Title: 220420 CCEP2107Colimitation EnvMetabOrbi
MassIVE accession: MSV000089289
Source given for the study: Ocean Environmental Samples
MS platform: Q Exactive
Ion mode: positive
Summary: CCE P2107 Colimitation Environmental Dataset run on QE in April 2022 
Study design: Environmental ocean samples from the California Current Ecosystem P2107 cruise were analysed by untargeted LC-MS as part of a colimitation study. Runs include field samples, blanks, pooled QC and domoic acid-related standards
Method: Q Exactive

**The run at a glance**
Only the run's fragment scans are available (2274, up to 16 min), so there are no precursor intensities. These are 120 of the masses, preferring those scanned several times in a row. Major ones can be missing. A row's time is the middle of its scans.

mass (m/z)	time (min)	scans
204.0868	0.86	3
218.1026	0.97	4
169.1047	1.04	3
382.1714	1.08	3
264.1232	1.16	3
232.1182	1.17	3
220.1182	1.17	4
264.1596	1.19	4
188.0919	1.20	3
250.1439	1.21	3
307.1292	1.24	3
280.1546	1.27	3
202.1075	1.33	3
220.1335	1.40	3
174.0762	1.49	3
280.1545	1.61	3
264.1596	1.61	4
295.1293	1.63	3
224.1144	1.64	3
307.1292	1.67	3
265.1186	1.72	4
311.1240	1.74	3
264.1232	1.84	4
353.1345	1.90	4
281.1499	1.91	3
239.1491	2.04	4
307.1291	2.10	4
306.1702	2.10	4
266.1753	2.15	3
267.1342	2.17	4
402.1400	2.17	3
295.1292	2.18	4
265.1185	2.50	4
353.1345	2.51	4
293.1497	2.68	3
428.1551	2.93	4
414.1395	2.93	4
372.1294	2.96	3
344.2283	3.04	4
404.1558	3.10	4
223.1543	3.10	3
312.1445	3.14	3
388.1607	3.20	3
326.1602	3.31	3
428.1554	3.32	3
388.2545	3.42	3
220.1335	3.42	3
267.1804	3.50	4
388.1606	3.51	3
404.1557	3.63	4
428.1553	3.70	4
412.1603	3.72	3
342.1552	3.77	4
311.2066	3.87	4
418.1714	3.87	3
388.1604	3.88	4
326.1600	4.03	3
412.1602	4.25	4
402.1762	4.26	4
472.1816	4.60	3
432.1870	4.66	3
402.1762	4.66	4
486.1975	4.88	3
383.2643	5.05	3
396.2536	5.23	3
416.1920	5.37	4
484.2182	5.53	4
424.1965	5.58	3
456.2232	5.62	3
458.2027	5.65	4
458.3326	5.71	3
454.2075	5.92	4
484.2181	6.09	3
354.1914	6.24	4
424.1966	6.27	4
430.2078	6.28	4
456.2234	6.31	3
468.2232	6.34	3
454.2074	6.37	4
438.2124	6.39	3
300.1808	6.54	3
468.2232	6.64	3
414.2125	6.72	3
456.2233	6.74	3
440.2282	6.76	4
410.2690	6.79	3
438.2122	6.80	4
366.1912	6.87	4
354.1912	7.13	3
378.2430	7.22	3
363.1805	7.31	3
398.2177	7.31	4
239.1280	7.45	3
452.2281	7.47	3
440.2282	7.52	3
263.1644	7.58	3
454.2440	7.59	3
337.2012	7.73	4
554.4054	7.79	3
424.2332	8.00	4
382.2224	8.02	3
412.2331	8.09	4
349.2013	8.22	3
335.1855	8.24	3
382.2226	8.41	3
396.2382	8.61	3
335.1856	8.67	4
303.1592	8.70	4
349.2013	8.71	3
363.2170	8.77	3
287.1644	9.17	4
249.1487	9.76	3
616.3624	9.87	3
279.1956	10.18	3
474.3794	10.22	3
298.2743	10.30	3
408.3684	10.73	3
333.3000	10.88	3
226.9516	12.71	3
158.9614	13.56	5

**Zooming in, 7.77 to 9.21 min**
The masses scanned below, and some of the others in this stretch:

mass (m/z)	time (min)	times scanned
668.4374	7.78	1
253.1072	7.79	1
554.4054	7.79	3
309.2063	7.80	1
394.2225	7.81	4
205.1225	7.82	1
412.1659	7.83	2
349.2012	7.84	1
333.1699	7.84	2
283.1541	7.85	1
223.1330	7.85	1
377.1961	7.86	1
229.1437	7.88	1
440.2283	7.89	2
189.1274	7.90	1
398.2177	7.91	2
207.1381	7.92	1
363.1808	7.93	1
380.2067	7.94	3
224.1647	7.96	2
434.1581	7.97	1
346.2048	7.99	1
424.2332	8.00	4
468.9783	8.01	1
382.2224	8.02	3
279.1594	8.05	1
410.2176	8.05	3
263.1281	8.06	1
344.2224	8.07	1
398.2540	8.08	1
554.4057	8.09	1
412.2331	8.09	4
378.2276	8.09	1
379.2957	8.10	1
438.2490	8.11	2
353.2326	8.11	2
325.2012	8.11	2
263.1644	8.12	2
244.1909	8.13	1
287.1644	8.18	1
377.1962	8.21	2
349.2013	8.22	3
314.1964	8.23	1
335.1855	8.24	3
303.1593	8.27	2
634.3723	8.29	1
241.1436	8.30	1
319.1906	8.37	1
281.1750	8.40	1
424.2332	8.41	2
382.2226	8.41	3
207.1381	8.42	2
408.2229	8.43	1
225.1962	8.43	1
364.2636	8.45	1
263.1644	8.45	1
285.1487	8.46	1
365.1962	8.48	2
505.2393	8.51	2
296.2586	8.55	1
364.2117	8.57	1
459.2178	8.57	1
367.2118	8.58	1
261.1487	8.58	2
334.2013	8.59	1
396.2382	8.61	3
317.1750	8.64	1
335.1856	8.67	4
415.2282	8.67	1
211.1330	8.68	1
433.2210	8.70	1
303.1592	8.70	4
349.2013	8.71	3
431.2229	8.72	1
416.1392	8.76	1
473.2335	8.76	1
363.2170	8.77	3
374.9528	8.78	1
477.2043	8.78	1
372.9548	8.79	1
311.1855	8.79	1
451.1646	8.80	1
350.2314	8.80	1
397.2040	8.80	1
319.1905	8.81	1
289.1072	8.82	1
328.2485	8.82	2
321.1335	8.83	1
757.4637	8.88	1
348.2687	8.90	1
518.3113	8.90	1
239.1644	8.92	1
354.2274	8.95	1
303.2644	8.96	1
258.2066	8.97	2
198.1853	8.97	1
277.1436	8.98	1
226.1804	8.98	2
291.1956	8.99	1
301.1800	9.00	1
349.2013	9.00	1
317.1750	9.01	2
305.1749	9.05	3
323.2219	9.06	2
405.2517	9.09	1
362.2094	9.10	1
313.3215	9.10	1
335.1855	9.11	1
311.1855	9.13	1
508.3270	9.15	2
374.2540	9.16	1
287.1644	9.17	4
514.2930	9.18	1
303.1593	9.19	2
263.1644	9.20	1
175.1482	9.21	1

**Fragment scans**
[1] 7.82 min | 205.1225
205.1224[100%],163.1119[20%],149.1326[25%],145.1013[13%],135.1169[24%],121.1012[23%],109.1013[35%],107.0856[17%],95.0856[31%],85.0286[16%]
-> Ion formula C13H17O2+; adduct and structure open.
Peaks:
- 85.0286 C4H5O2+
- 95.0856 C7H11+
- 107.0856 C8H11+ (C5H6O2 lost)
- 109.1013 C8H13+ (C5H4O2 lost)
- 121.1012 C9H13+ (C4H4O2 lost)
- 135.1169 C10H15+ (C3H2O2 lost)
- 149.1326 C11H17+ (C2O2 lost)
- 163.1119 C11H15O+ (C2H2O lost)
- 205.1224 precursor

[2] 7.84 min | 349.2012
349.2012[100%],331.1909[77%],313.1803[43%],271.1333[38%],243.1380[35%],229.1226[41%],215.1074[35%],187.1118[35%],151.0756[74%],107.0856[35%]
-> Ion formula C20H29O5+; adduct and structure open.
Peaks:
- 107.0856 C8H11+
- 151.0756 C9H11O2+
- 187.1118 C13H15O+
- 215.1074 C14H15O2+
- 229.1226 C15H17O2+
- 243.1380 C16H19O2+
- 271.1333 C17H19O3+
- 313.1803 C20H25O3+ (2 H2O lost)
- 331.1909 C20H27O4+ (H2O lost)
- 349.2012 precursor

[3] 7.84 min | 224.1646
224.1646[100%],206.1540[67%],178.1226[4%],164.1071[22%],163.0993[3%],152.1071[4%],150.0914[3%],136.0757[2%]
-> C13H22NO2+; most likely C13H21NO2 as [M+H]+. No structure assigned.
Peaks:
- 150.0914 C9H12NO+ (C4H10O lost)
- 152.1071 C9H14NO+ (C4H8O lost)
- 164.1071 C10H14NO+ (C3H8O lost)
- 178.1226 C11H16NO+ (C2H6O lost)
- 206.1540 C13H20NO+ (H2O lost)
- 224.1646 precursor

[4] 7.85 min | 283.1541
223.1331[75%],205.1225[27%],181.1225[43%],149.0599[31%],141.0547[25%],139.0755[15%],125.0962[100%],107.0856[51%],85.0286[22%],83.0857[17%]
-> Ion formula C15H23O5+; adduct and structure open.
Peaks:
- 83.0857 C6H11+
- 85.0286 C4H5O2+
- 107.0856 C8H11+
- 125.0962 C8H13O+
- 139.0755 C8H11O2+
- 141.0547 C7H9O3+
- 149.0599 C9H9O2+
- 181.1225 C11H17O2+
- 205.1225 C13H17O2+ (C2H6O3 lost)
- 223.1331 C13H19O3+ (C2H4O2 lost)

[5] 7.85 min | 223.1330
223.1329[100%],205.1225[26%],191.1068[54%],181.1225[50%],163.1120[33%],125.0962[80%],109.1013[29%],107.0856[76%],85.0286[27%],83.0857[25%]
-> Ion formula C13H19O3+; adduct and structure open.
Peaks:
- 83.0857 C6H11+
- 85.0286 C4H5O2+
- 107.0856 C8H11+
- 109.1013 C8H13+
- 125.0962 C8H13O+ (C5H6O2 lost)
- 163.1120 C11H15O+ (C2H4O2 lost)
- 181.1225 C11H17O2+ (C2H2O lost)
- 191.1068 C12H15O2+ (CH4O lost)
- 205.1225 C13H17O2+ (H2O lost)
- 223.1329 precursor

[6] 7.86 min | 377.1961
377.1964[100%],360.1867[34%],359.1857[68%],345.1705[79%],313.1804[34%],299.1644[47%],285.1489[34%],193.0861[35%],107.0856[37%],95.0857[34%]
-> Ion formula C21H29O6+; adduct and structure open.
Peaks:
- 95.0857 C7H11+
- 107.0856 C8H11+
- 193.0861 C11H13O3+
- 285.1489 C18H21O3+ (C3H8O3 lost)
- 299.1644 C19H23O3+ (C2H6O3 lost)
- 313.1804 C20H25O3+ (CH2O2 + H2O lost)
- 345.1705 C20H25O5+ (CH4O lost)
- 359.1857 C21H27O5+ (H2O lost)
- 377.1964 precursor

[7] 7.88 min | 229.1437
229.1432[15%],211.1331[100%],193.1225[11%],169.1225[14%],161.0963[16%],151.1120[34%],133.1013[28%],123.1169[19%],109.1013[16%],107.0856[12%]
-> C12H21O4+; most likely C12H20O4 as [M+H]+. No structure assigned.
Peaks:
- 107.0856 C8H11+
- 109.1013 C8H13+
- 123.1169 C9H15+
- 133.1013 C10H13+
- 151.1120 C10H15O+ (C2H6O3 lost)
- 161.0963 C11H13O+
- 169.1225 C10H17O2+ (C2H4O2 lost)
- 193.1225 C12H17O2+ (2 H2O lost)
- 211.1331 C12H19O3+ (H2O lost)
- 229.1432 precursor

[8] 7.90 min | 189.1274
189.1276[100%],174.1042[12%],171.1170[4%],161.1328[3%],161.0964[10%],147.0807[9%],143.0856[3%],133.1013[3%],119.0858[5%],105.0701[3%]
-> Ion formula C13H17O+; adduct and structure open.
Peaks:
- 105.0701 C8H9+ (C5H8O lost)
- 119.0858 C9H11+ (C4H6O lost)
- 133.1013 C10H13+ (C3H4O lost)
- 143.0856 C11H11+ (C2H6O lost)
- 147.0807 C10H11O+ (C3H6 lost)
- 161.0964 C11H13O+ (C2H4 lost)
- 161.1328 C12H17+ (CO lost)
- 171.1170 C13H15+ (H2O lost)
- 174.1042 C12H14O+•
- 189.1276 precursor

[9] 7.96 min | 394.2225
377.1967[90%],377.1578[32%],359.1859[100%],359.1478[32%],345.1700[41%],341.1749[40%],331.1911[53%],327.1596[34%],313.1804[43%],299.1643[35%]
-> C21H32NO6+; most likely C21H28O6 as [M+NH4]+. No structure assigned.
Peaks:
- 299.1643 C19H23O3+
- 313.1804 C20H25O3+
- 327.1596 C20H23O4+
- 331.1911 C20H27O4+ (CH5NO2 lost)
- 341.1749 C21H25O4+ (2 H2O + NH3 lost)
- 345.1700 C20H25O5+
- 359.1859 C21H27O5+ (H2O + NH3 lost)
- 377.1967 C21H29O6+ (NH3 lost)

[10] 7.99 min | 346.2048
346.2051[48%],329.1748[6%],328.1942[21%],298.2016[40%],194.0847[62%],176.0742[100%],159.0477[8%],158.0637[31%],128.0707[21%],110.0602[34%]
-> Ion formula probably C17H32NO4S+.
Peaks:
- 110.0602 C6H8NO+
- 128.0707 C6H10NO2+
- 158.0637 C7H12NOS+
- 159.0477 C7H11O2S+
- 176.0742 C7H14NO2S+
- 194.0847 C7H16NO3S+
- 298.2016 C16H28NO4+ (CH4S lost)
- 328.1942 C17H30NO3S+ (H2O lost)
- 346.2051 precursor

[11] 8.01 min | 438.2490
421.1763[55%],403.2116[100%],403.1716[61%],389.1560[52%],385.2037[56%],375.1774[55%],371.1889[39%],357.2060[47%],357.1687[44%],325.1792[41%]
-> C23H36NO7+; most likely C23H32O7 as [M+NH4]+. No structure assigned.
Peaks:
- 325.1792 C21H25O3+
- 357.2060 C22H29O4+
- 403.2116 C23H31O6+ (H2O + NH3 lost)

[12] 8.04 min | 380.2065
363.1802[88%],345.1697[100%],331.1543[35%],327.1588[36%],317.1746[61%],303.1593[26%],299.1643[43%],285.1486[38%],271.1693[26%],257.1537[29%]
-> Ion formula C20H30NO6+; adduct and structure open.
Peaks:
- 257.1537 C17H21O2+
- 271.1693 C18H23O2+
- 285.1486 C18H21O3+
- 299.1643 C19H23O3+
- 303.1593 C18H23O4+ (C2H7NO2 lost)
- 317.1746 C19H25O4+ (CH5NO2 lost)
- 327.1588 C20H23O4+ (2 H2O + NH3 lost)
- 331.1543 C19H23O5+
- 345.1697 C20H25O5+ (H2O + NH3 lost)
- 363.1802 C20H27O6+ (NH3 lost)

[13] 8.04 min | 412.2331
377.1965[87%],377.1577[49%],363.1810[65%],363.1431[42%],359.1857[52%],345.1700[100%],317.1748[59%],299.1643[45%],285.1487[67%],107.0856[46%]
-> C21H34NO7+; most likely C21H30O7 as [M+NH4]+. No structure assigned.
Peaks:
- 107.0856 C8H11+
- 285.1487 C18H21O3+
- 299.1643 C19H23O3+
- 317.1748 C19H25O4+
- 345.1700 C20H25O5+
- 359.1857 C21H27O5+ (2 H2O + NH3 lost)
- 363.1810 C20H27O6+
- 377.1965 C21H29O6+ (H2O + NH3 lost)

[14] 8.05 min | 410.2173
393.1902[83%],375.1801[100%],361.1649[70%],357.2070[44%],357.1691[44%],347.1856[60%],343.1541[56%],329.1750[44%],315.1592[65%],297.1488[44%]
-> Ion formula C21H32NO7+; adduct and structure open.
Peaks:
- 297.1488 C19H21O3+
- 315.1592 C19H23O4+
- 329.1750 C20H25O4+
- 343.1541 C20H23O5+
- 347.1856 C20H27O5+ (CH5NO2 lost)
- 357.1691 C21H25O5+ (2 H2O + NH3 lost)
- 361.1649 C20H25O6+
- 375.1801 C21H27O6+ (H2O + NH3 lost)
- 393.1902 C21H29O7+ (NH3 lost)

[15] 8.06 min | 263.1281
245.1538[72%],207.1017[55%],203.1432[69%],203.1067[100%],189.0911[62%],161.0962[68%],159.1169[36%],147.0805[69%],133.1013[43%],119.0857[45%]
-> Ion formula C15H19O4+; adduct and structure open.
Peaks:
- 119.0857 C9H11+
- 133.1013 C10H13+
- 147.0805 C10H11O+
- 159.1169 C12H15+
- 161.0962 C11H13O+
- 189.0911 C12H13O2+ (C3H6O2 lost)
- 203.1067 C13H15O2+ (C2H4O2 lost)
- 207.1017 C12H15O3+ (C3H4O lost)

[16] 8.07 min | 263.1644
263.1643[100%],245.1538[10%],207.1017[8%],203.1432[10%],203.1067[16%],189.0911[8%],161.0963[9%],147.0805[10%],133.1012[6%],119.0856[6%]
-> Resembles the [M+H]+ spectrum of Damsin (C=C1C(=O)OC2C1CCC(C)C1CCC(=O)C12C, m/z 249.1485); the precursor differs by +CH2. Ion C16H23O3+, neutral C16H22O3. The link is tentative.
Peaks:
- 119.0856 C9H11+
- 133.1012 C10H13+
- 147.0805 C10H11O+
- 161.0963 C11H13O+
- 189.0911 C12H13O2+ (C4H10O lost)
- 203.1067 C13H15O2+ (C3H8O lost)
- 203.1432 C14H19O+ (C2H4O2 lost)
- 245.1538 C16H21O2+ (H2O lost)
- 263.1643 precursor

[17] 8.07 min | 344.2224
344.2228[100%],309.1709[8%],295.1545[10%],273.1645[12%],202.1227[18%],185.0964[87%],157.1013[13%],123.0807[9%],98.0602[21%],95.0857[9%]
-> Ion formula C21H30NO3+; adduct and structure open.
Peaks:
- 95.0857 C7H11+
- 98.0602 C5H8NO+
- 123.0807 C8H11O+
- 157.1013 C12H13+
- 185.0964 C13H13O+
- 202.1227 C13H16NO+
- 273.1645 C21H21+
- 344.2228 precursor

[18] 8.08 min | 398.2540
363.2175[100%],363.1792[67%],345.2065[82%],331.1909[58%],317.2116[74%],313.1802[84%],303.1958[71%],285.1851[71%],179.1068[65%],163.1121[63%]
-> C21H36NO6+; most likely C21H32O6 as [M+NH4]+. No structure assigned.
Peaks:
- 163.1121 C11H15O+
- 179.1068 C11H15O2+
- 285.1851 C19H25O2+
- 303.1958 C19H27O3+
- 313.1802 C20H25O3+
- 317.2116 C20H29O3+
- 331.1909 C20H27O4+
- 345.2065 C21H29O4+ (2 H2O + NH3 lost)
- 363.2175 C21H31O5+ (H2O + NH3 lost)

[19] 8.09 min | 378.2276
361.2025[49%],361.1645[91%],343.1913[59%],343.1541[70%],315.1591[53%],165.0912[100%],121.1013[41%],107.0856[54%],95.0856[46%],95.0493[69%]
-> C21H32NO5+; most likely C21H28O5 as [M+NH4]+. No structure assigned.
Peaks:
- 95.0493 C6H7O+
- 95.0856 C7H11+
- 107.0856 C8H11+
- 121.1013 C9H13+
- 165.0912 C10H13O2+
- 315.1591 C19H23O4+
- 343.1913 C21H27O4+ (H2O + NH3 lost)
- 361.2025 C21H29O5+ (NH3 lost)

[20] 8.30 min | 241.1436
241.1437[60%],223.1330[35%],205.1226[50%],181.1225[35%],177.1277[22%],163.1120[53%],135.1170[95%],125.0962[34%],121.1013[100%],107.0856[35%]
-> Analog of 3-Butylidene-6,7-dihydroxy-4,5,6,7-tetrahydro-2-benzofuran-1(3H)-one (CCC=Cc1oc(O)c2c1CCC(O)C2O); mass difference +16.0313, +CH4. Formula C13H20O4, [M+H]+. The scaffold is a hypothesis.
Peaks:
- 107.0856 C8H11+
- 121.1013 C9H13+
- 125.0962 C8H13O+
- 135.1170 C10H15+
- 163.1120 C11H15O+ (C2H6O3 lost)
- 177.1277 C12H17O+ (CH2O2 + H2O lost)
- 181.1225 C11H17O2+ (C2H4O2 lost)
- 205.1226 C13H17O2+ (2 H2O lost)
- 223.1330 C13H19O3+ (H2O lost)
- 241.1437 precursor

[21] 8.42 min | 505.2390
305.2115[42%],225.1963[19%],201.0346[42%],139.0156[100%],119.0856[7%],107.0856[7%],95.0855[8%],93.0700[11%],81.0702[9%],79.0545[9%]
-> Level 4: C23H35ClF2N4O4 | [M+H]+.
Peaks:
- 81.0702 C6H9+
- 93.0700 C7H9+
- 95.0855 C7H11+
- 107.0856 C8H11+
- 119.0856 C9H11+
- 225.1963 C13H25N2O+

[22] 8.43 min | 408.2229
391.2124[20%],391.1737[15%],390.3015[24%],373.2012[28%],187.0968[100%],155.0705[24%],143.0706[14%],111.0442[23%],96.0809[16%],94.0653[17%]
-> C18H34NO9+; most likely C18H30O9 as [M+NH4]+. No structure assigned.
Peaks:
- 111.0442 C6H7O2+
- 143.0706 C7H11O3+
- 155.0705 C8H11O3+
- 187.0968 C9H15O4+

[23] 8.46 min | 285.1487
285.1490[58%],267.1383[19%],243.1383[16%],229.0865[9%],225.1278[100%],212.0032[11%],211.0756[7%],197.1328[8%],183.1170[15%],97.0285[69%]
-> Ion formula C18H21O3+; adduct and structure open.
Peaks:
- 97.0285 C5H5O2+
- 183.1170 C14H15+
- 197.1328 C15H17+ (C3H4O3 lost)
- 211.0756 C14H11O2+ (C4H10O lost)
- 225.1278 C16H17O+ (C2H4O2 lost)
- 229.0865 C14H13O3+ (C4H8 lost)
- 243.1383 C16H19O2+ (C2H2O lost)
- 267.1383 C18H19O2+ (H2O lost)
- 285.1490 precursor

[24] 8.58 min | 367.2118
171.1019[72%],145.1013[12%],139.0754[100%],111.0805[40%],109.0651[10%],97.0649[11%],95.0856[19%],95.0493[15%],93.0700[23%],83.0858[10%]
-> C20H31O6+; most likely C20H30O6 as [M+H]+. No structure assigned.
Peaks:
- 83.0858 C6H11+
- 93.0700 C7H9+
- 95.0493 C6H7O+
- 95.0856 C7H11+
- 97.0649 C6H9O+
- 109.0651 C7H9O+
- 111.0805 C7H11O+
- 139.0754 C8H11O2+
- 171.1019 C9H15O3+

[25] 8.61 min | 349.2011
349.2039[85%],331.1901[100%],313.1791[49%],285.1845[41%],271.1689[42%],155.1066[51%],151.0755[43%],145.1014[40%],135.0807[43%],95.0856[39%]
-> C20H29O5+; most likely C20H28O5 as [M+H]+. No structure assigned.
Peaks:
- 95.0856 C7H11+
- 135.0807 C9H11O+
- 151.0755 C9H11O2+
- 155.1066 C9H15O2+
- 271.1689 C18H23O2+ (C2H6O3 lost)
- 285.1845 C19H25O2+ (CH2O2 + H2O lost)
- 331.1901 C20H27O4+ (H2O lost)
- 349.2039 precursor

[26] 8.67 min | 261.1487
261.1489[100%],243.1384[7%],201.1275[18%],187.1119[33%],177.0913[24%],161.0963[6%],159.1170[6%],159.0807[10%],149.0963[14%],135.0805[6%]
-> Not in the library, but it fragments like Eremofortin A (CC(=O)OC1C2OC2C2=CC(=O)C3(CC2(C)C1C)OC3(C)C) offset by -46.0055 = -CH2O2. Formula C16H20O3, [M+H]+. The link is tentative.
Peaks:
- 135.0805 C9H11O+
- 149.0963 C10H13O+
- 159.0807 C11H11O+
- 159.1170 C12H15+
- 161.0963 C11H13O+
- 177.0913 C11H13O2+ (C5H8O lost)
- 187.1119 C13H15O+ (C3H6O2 lost)
- 201.1275 C14H17O+ (C2H4O2 lost)
- 261.1489 precursor

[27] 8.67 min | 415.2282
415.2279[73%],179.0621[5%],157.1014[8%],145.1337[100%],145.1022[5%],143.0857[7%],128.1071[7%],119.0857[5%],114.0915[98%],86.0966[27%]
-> By mass alone: 157.1014 C12H13+, 145.1337 C7H17N2O+, 143.0857 C11H11+, 128.1071 C7H14NO+, 114.0915 C6H12NO+, 86.0966 C5H12N+. Commonly read as 86.0966 (leucine or isoleucine immonium), though other structures fit.

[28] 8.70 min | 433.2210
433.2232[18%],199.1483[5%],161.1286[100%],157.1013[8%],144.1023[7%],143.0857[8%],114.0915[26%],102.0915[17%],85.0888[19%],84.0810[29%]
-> By mass alone: 161.1286 C7H17N2O2+, 157.1013 C12H13+, 144.1023 C7H14NO2+, 143.0857 C11H11+, 114.0915 C6H12NO+, 102.0915 C5H12NO+, 84.0810 C5H10N+. Commonly read as 84.0810 (lysine or pipecolate immonium), though other structures fit. Ranked ion formulas (unconfirmed): C23H30N4NaO3+ 0.12.

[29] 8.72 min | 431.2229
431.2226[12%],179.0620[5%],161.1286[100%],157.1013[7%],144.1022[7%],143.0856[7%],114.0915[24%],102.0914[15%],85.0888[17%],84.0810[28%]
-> By mass alone: 161.1286 C7H17N2O2+, 157.1013 C12H13+, 144.1022 C7H14NO2+, 143.0856 C11H11+, 114.0915 C6H12NO+, 102.0914 C5H12NO+, 84.0810 C5H10N+. Commonly read as 84.0810 (lysine or pipecolate immonium), though other structures fit. Ranked ion formulas (unconfirmed): C22H37Cl2N2O2+ 0.09.

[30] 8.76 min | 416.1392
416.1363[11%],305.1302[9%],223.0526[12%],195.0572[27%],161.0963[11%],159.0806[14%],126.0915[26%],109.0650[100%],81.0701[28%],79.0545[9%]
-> Ion formula probably C20H28Cl2NO4+.
Peaks:
- 79.0545 C6H7+
- 81.0701 C6H9+
- 109.0650 C7H9O+
- 126.0915 C7H12NO+
- 159.0806 C11H11O+
- 161.0963 C11H13O+
- 195.0572 C11H12ClO+
- 223.0526 C12H12ClO2+
- 305.1302 C18H22ClO2+
- 416.1363 precursor

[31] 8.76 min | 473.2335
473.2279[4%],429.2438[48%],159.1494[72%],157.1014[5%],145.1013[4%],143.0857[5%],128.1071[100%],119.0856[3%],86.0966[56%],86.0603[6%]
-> Precursor loses CO2 to 429.2438. By mass alone: 159.1494 C8H19N2O+, 157.1014 C12H13+, 143.0857 C11H11+, 128.1071 C7H14NO+, 86.0966 C5H12N+, 86.0603 C4H8NO+. Commonly read as 86.0966 (leucine or isoleucine immonium), though other structures fit. Ranked ion formulas (unconfirmed): C18H37N2O12+ 0.10.

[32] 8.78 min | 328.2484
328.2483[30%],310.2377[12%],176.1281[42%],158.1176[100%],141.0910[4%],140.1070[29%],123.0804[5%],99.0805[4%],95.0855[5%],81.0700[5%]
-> C18H33NO4, [M+H]+: CC(C)CC1NC(=O)CCCCCCCC(C)OC(=O)CC1O or an isomer (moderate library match).
Peaks:
- 123.0804 C8H11O+
- 140.1070 C8H14NO+
- 158.1176 C8H16NO2+
- 176.1281 C8H18NO3+
- 310.2377 C18H32NO3+ (H2O lost)
- 328.2483 precursor

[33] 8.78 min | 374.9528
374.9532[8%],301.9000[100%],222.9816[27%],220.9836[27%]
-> Ranked ion formulas (unconfirmed): C16H9BrClN2O2+ 0.15.

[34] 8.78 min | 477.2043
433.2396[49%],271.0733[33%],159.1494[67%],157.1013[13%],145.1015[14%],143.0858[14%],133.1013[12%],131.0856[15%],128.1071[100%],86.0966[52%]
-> By mass alone: 159.1494 C8H19N2O+, 157.1013 C12H13+, 143.0858 C11H11+, 133.1013 C10H13+, 131.0856 C10H11+, 128.1071 C7H14NO+, 86.0966 C5H12N+. Commonly read as 86.0966 (leucine or isoleucine immonium), though other structures fit.

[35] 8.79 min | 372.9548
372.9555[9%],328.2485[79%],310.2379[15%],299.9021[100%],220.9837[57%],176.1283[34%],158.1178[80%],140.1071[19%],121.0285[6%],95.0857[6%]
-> Tentatively N-[2-(5,6-dibromo-1H-indol-3-yl)ethyl]-N-methylacetamide, CC(=O)N(C)CCc1c[nH]c2cc(Br)c(Br)cc12 (C13H14Br2N2O, [M+H]+). Some main peaks are unassigned, so the spectrum may be mixed.

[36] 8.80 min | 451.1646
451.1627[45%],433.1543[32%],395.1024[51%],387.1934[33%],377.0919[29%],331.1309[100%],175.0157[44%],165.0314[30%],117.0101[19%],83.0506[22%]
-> Ion formula probably C19H33O8P2+.
Peaks:
- 165.0314 C5H10O4P+
- 175.0157 C6H8O4P+
- 377.0919 C15H23O7P2+ (C4H10O lost)
- 395.1024 C15H25O8P2+ (C4H8 lost)
- 433.1543 C19H31O7P2+ (H2O lost)
- 451.1627 precursor

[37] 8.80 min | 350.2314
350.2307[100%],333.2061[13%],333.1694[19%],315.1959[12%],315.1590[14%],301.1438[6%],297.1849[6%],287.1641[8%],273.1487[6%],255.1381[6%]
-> Comes out with scan 32, and together they fit one molecule, C18H33NO4, as [M+H]+ there and [M+Na]+ here. The ion is then C18H33NNaO4+.

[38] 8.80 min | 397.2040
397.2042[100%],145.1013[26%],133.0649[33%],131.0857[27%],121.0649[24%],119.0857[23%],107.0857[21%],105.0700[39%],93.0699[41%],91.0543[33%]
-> Ranked ion formulas (unconfirmed): C21H33O5S+ 0.67; C24H30ClN2O+ 0.13. Assuming C21H33O5S+: assigned product ions: 133.0649 C9H9O+, 131.0857 C10H11+, 121.0649 C8H9O+, 119.0857 C9H11+, 107.0857 C8H11+, 105.0700 C8H9+, 93.0699 C7H9+, 91.0543 C7H7+.

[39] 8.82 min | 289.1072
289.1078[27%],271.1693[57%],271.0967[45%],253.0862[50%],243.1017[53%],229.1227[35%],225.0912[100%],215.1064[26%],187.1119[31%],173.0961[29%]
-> Ion formula C16H17O5+; adduct and structure open.
Peaks:
- 173.0961 C12H13O+
- 187.1119 C13H15O+
- 215.1064 C14H15O2+ (C2H2O3 lost)
- 225.0912 C15H13O2+ (CH2O2 + H2O lost)
- 243.1017 C15H15O3+ (CH2O2 lost)
- 253.0862 C16H13O3+ (2 H2O lost)
- 271.0967 C16H15O4+ (H2O lost)
- 289.1078 precursor

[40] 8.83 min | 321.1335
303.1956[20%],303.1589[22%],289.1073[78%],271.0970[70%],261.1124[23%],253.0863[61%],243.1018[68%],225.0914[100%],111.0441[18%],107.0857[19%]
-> C17H21O6+; most likely C17H20O6 as [M+H]+. No structure assigned.
Peaks:
- 107.0857 C8H11+
- 111.0441 C6H7O2+
- 225.0914 C15H13O2+
- 243.1018 C15H15O3+ (C2H6O3 lost)
- 253.0863 C16H13O3+
- 261.1124 C15H17O4+ (C2H4O2 lost)
- 271.0970 C16H15O4+
- 289.1073 C16H17O5+ (CH4O lost)

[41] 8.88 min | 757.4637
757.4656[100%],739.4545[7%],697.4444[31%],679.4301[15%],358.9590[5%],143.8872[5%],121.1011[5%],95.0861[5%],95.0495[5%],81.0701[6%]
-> C42H65N2O10+; most likely C42H64N2O10 as [M+H]+. No structure assigned. A better scan would help confirm this.
Peaks:
- 81.0701 C6H9+
- 95.0495 C6H7O+
- 95.0861 C7H11+
- 121.1011 C9H13+
- 679.4301 C37H61NO10+•
- 697.4444 C40H61N2O8+ (C2H4O2 lost)
- 739.4545 C42H63N2O9+ (H2O lost)
- 757.4656 precursor

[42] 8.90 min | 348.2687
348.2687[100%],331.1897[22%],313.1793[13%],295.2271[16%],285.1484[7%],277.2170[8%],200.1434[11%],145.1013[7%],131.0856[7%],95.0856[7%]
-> By mass alone: 131.0856 C10H11+, 95.0856 C7H11+.

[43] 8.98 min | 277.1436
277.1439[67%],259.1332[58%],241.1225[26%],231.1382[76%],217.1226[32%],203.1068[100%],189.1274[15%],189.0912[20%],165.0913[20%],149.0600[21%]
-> Level 3: related to the [M+H-H2O]+ ion of artemisinin, CC1CCC2C(C)C(=O)OC3OC4(C)CCC1C32OO4, with +C (+12.0000 Da). Ion formula C16H21O4+. The link is tentative.
Peaks:
- 165.0913 C10H13O2+
- 189.0912 C12H13O2+ (C4H8O2 lost)
- 189.1274 C13H17O+ (C3H4O3 lost)
- 203.1068 C13H15O2+ (C3H6O2 lost)
- 217.1226 C14H17O2+ (C2H4O2 lost)
- 231.1382 C15H19O2+ (CH2O2 lost)
- 241.1225 C16H17O2+ (2 H2O lost)
- 259.1332 C16H19O3+ (H2O lost)
- 277.1439 precursor

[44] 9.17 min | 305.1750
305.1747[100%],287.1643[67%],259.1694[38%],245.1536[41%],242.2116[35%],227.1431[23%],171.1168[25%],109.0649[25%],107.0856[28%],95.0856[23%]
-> Ion formula C18H25O4+; adduct and structure open.
Peaks:
- 95.0856 C7H11+
- 107.0856 C8H11+
- 109.0649 C7H9O+
- 171.1168 C13H15+
- 227.1431 C16H19O+ (C2H6O3 lost)
- 245.1536 C16H21O2+ (C2H4O2 lost)
- 259.1694 C17H23O2+ (CH2O2 lost)
- 287.1643 C18H23O3+ (H2O lost)
- 305.1747 precursor

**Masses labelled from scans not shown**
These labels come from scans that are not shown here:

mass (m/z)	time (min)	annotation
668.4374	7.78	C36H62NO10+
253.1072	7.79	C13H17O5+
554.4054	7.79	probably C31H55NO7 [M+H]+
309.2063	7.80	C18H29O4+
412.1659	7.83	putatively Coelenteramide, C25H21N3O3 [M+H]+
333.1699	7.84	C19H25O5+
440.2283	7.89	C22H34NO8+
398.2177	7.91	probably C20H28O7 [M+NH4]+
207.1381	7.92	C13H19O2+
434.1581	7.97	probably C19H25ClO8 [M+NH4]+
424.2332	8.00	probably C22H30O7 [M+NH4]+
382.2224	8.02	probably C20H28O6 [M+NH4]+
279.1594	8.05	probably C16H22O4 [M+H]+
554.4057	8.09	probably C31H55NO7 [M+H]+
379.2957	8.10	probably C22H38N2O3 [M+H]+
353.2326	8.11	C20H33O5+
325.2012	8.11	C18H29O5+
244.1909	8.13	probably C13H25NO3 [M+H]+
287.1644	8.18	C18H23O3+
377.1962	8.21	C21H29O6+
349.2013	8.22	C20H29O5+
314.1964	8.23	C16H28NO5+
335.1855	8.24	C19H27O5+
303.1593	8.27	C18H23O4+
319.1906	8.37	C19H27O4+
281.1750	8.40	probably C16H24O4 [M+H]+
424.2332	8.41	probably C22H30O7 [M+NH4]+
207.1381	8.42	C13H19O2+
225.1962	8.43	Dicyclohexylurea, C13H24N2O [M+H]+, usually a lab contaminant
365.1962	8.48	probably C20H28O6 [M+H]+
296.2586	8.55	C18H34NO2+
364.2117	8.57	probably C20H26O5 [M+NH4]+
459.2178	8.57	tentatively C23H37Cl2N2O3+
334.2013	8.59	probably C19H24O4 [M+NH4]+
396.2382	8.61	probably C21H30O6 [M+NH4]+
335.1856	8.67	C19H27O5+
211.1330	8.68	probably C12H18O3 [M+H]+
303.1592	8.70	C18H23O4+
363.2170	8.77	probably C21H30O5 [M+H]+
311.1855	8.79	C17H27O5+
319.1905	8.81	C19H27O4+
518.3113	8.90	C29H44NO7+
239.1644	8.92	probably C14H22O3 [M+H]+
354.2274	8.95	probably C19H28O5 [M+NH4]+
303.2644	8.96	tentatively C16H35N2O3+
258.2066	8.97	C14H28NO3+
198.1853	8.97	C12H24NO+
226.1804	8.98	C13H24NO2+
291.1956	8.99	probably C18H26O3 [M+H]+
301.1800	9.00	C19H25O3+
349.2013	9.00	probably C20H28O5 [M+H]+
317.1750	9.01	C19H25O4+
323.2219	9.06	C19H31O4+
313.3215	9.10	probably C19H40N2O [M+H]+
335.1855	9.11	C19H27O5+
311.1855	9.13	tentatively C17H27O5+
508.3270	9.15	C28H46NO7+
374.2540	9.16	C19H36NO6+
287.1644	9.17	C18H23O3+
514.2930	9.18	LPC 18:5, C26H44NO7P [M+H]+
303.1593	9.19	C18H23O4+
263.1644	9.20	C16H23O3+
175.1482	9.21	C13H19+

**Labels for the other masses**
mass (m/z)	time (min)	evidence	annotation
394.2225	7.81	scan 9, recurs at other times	probably C21H28O6 [M+NH4]+ (perhaps background, or a peak's tail)
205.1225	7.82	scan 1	C13H17O2+
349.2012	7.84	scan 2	C20H29O5+
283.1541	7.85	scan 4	C15H23O5+
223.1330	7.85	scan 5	C13H19O3+
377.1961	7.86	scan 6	C21H29O6+
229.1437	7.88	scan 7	probably C12H20O4 [M+H]+
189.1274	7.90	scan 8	C13H17O+
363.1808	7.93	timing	probably [M+H-H2O]+ of the molecule that gives 398.2177 (C20H28O7)
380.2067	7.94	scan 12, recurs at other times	C20H30NO6+ (perhaps background, or a peak's tail)
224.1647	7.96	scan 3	probably C13H21NO2 [M+H]+
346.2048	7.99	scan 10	tentatively C17H32NO4S+
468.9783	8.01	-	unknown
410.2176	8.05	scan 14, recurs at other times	C21H32NO7+ (perhaps background, or a peak's tail)
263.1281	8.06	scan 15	C15H19O4+
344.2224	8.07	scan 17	C21H30NO3+
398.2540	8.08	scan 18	probably C21H32O6 [M+NH4]+
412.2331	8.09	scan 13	probably C21H30O7 [M+NH4]+
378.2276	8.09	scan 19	probably C21H28O5 [M+NH4]+
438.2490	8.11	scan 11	probably C23H32O7 [M+NH4]+
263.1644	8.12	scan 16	probably C16H22O3 [M+H]+
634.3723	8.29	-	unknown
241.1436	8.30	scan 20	probably C13H20O4 [M+H]+
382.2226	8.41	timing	probably [M+NH4]+ of the molecule that gives 365.1962 (C20H28O6)
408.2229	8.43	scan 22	probably C18H30O9 [M+NH4]+
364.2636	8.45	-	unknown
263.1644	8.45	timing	probably [M+H-H2O]+ of the molecule that gives 281.1750 (C16H24O4)
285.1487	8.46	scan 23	C18H21O3+
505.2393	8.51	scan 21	probably C23H35ClF2N4O4 [M+H]+
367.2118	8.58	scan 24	probably C20H30O6 [M+H]+
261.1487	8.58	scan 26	probably C16H20O3 [M+H]+
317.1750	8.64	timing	probably [M+H]+ of the molecule that gives 334.2013 (C19H24O4)
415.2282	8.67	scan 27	unknown
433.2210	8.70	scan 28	unknown
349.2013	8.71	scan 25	probably C20H28O5 [M+H]+
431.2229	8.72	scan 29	unknown
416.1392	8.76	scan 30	tentatively C20H28Cl2NO4+
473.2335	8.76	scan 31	unknown
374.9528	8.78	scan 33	unknown
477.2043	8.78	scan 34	unknown
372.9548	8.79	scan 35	tentatively N-[2-(5,6-dibromo-1H-indol-3-yl)ethyl]-N-methylacetamide, C13H14Br2N2O [M+H]+ (the spectrum may be mixed)
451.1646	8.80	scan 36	tentatively C19H33O8P2+
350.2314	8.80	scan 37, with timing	probably [M+Na]+ of the molecule that gives 328.2485 (tentatively CC(C)CC1NC(=O)CCCCCCCC(C)OC(=O)CC1O or an isomer)
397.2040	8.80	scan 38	unknown
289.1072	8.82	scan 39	C16H17O5+
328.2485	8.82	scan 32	tentatively CC(C)CC1NC(=O)CCCCCCCC(C)OC(=O)CC1O or an isomer, C18H33NO4 [M+H]+
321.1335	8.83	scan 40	probably C17H20O6 [M+H]+
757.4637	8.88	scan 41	probably C42H64N2O10 [M+H]+
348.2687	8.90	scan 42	unknown
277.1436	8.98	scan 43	C16H21O4+
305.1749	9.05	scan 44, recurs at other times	C18H25O4+ (perhaps background, or a peak's tail)
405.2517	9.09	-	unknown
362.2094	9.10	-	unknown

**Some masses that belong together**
- At 7.91 min, 2 masses probably come from one molecule, C20H28O7: 398.2177 [M+NH4]+ and 363.1808 [M+H-H2O]+.
- At 8.40 min, 2 masses probably come from one molecule, C16H24O4: 281.1750 [M+H]+ and 263.1644 [M+H-H2O]+.
- At 8.48 min, 2 masses probably come from one molecule, C20H28O6: 365.1962 [M+H]+ and 382.2226 [M+NH4]+.
- At 8.59 min, 2 masses probably come from one molecule, C19H24O4: 334.2013 [M+NH4]+ and 317.1750 [M+H]+.
- At 8.82 min, 2 masses probably come from one molecule, tentatively CC(C)CC1NC(=O)CCCCCCCC(C)OC(=O)CC1O or an isomer (C18H33NO4): 328.2485 [M+H]+ and 350.2314 [M+Na]+.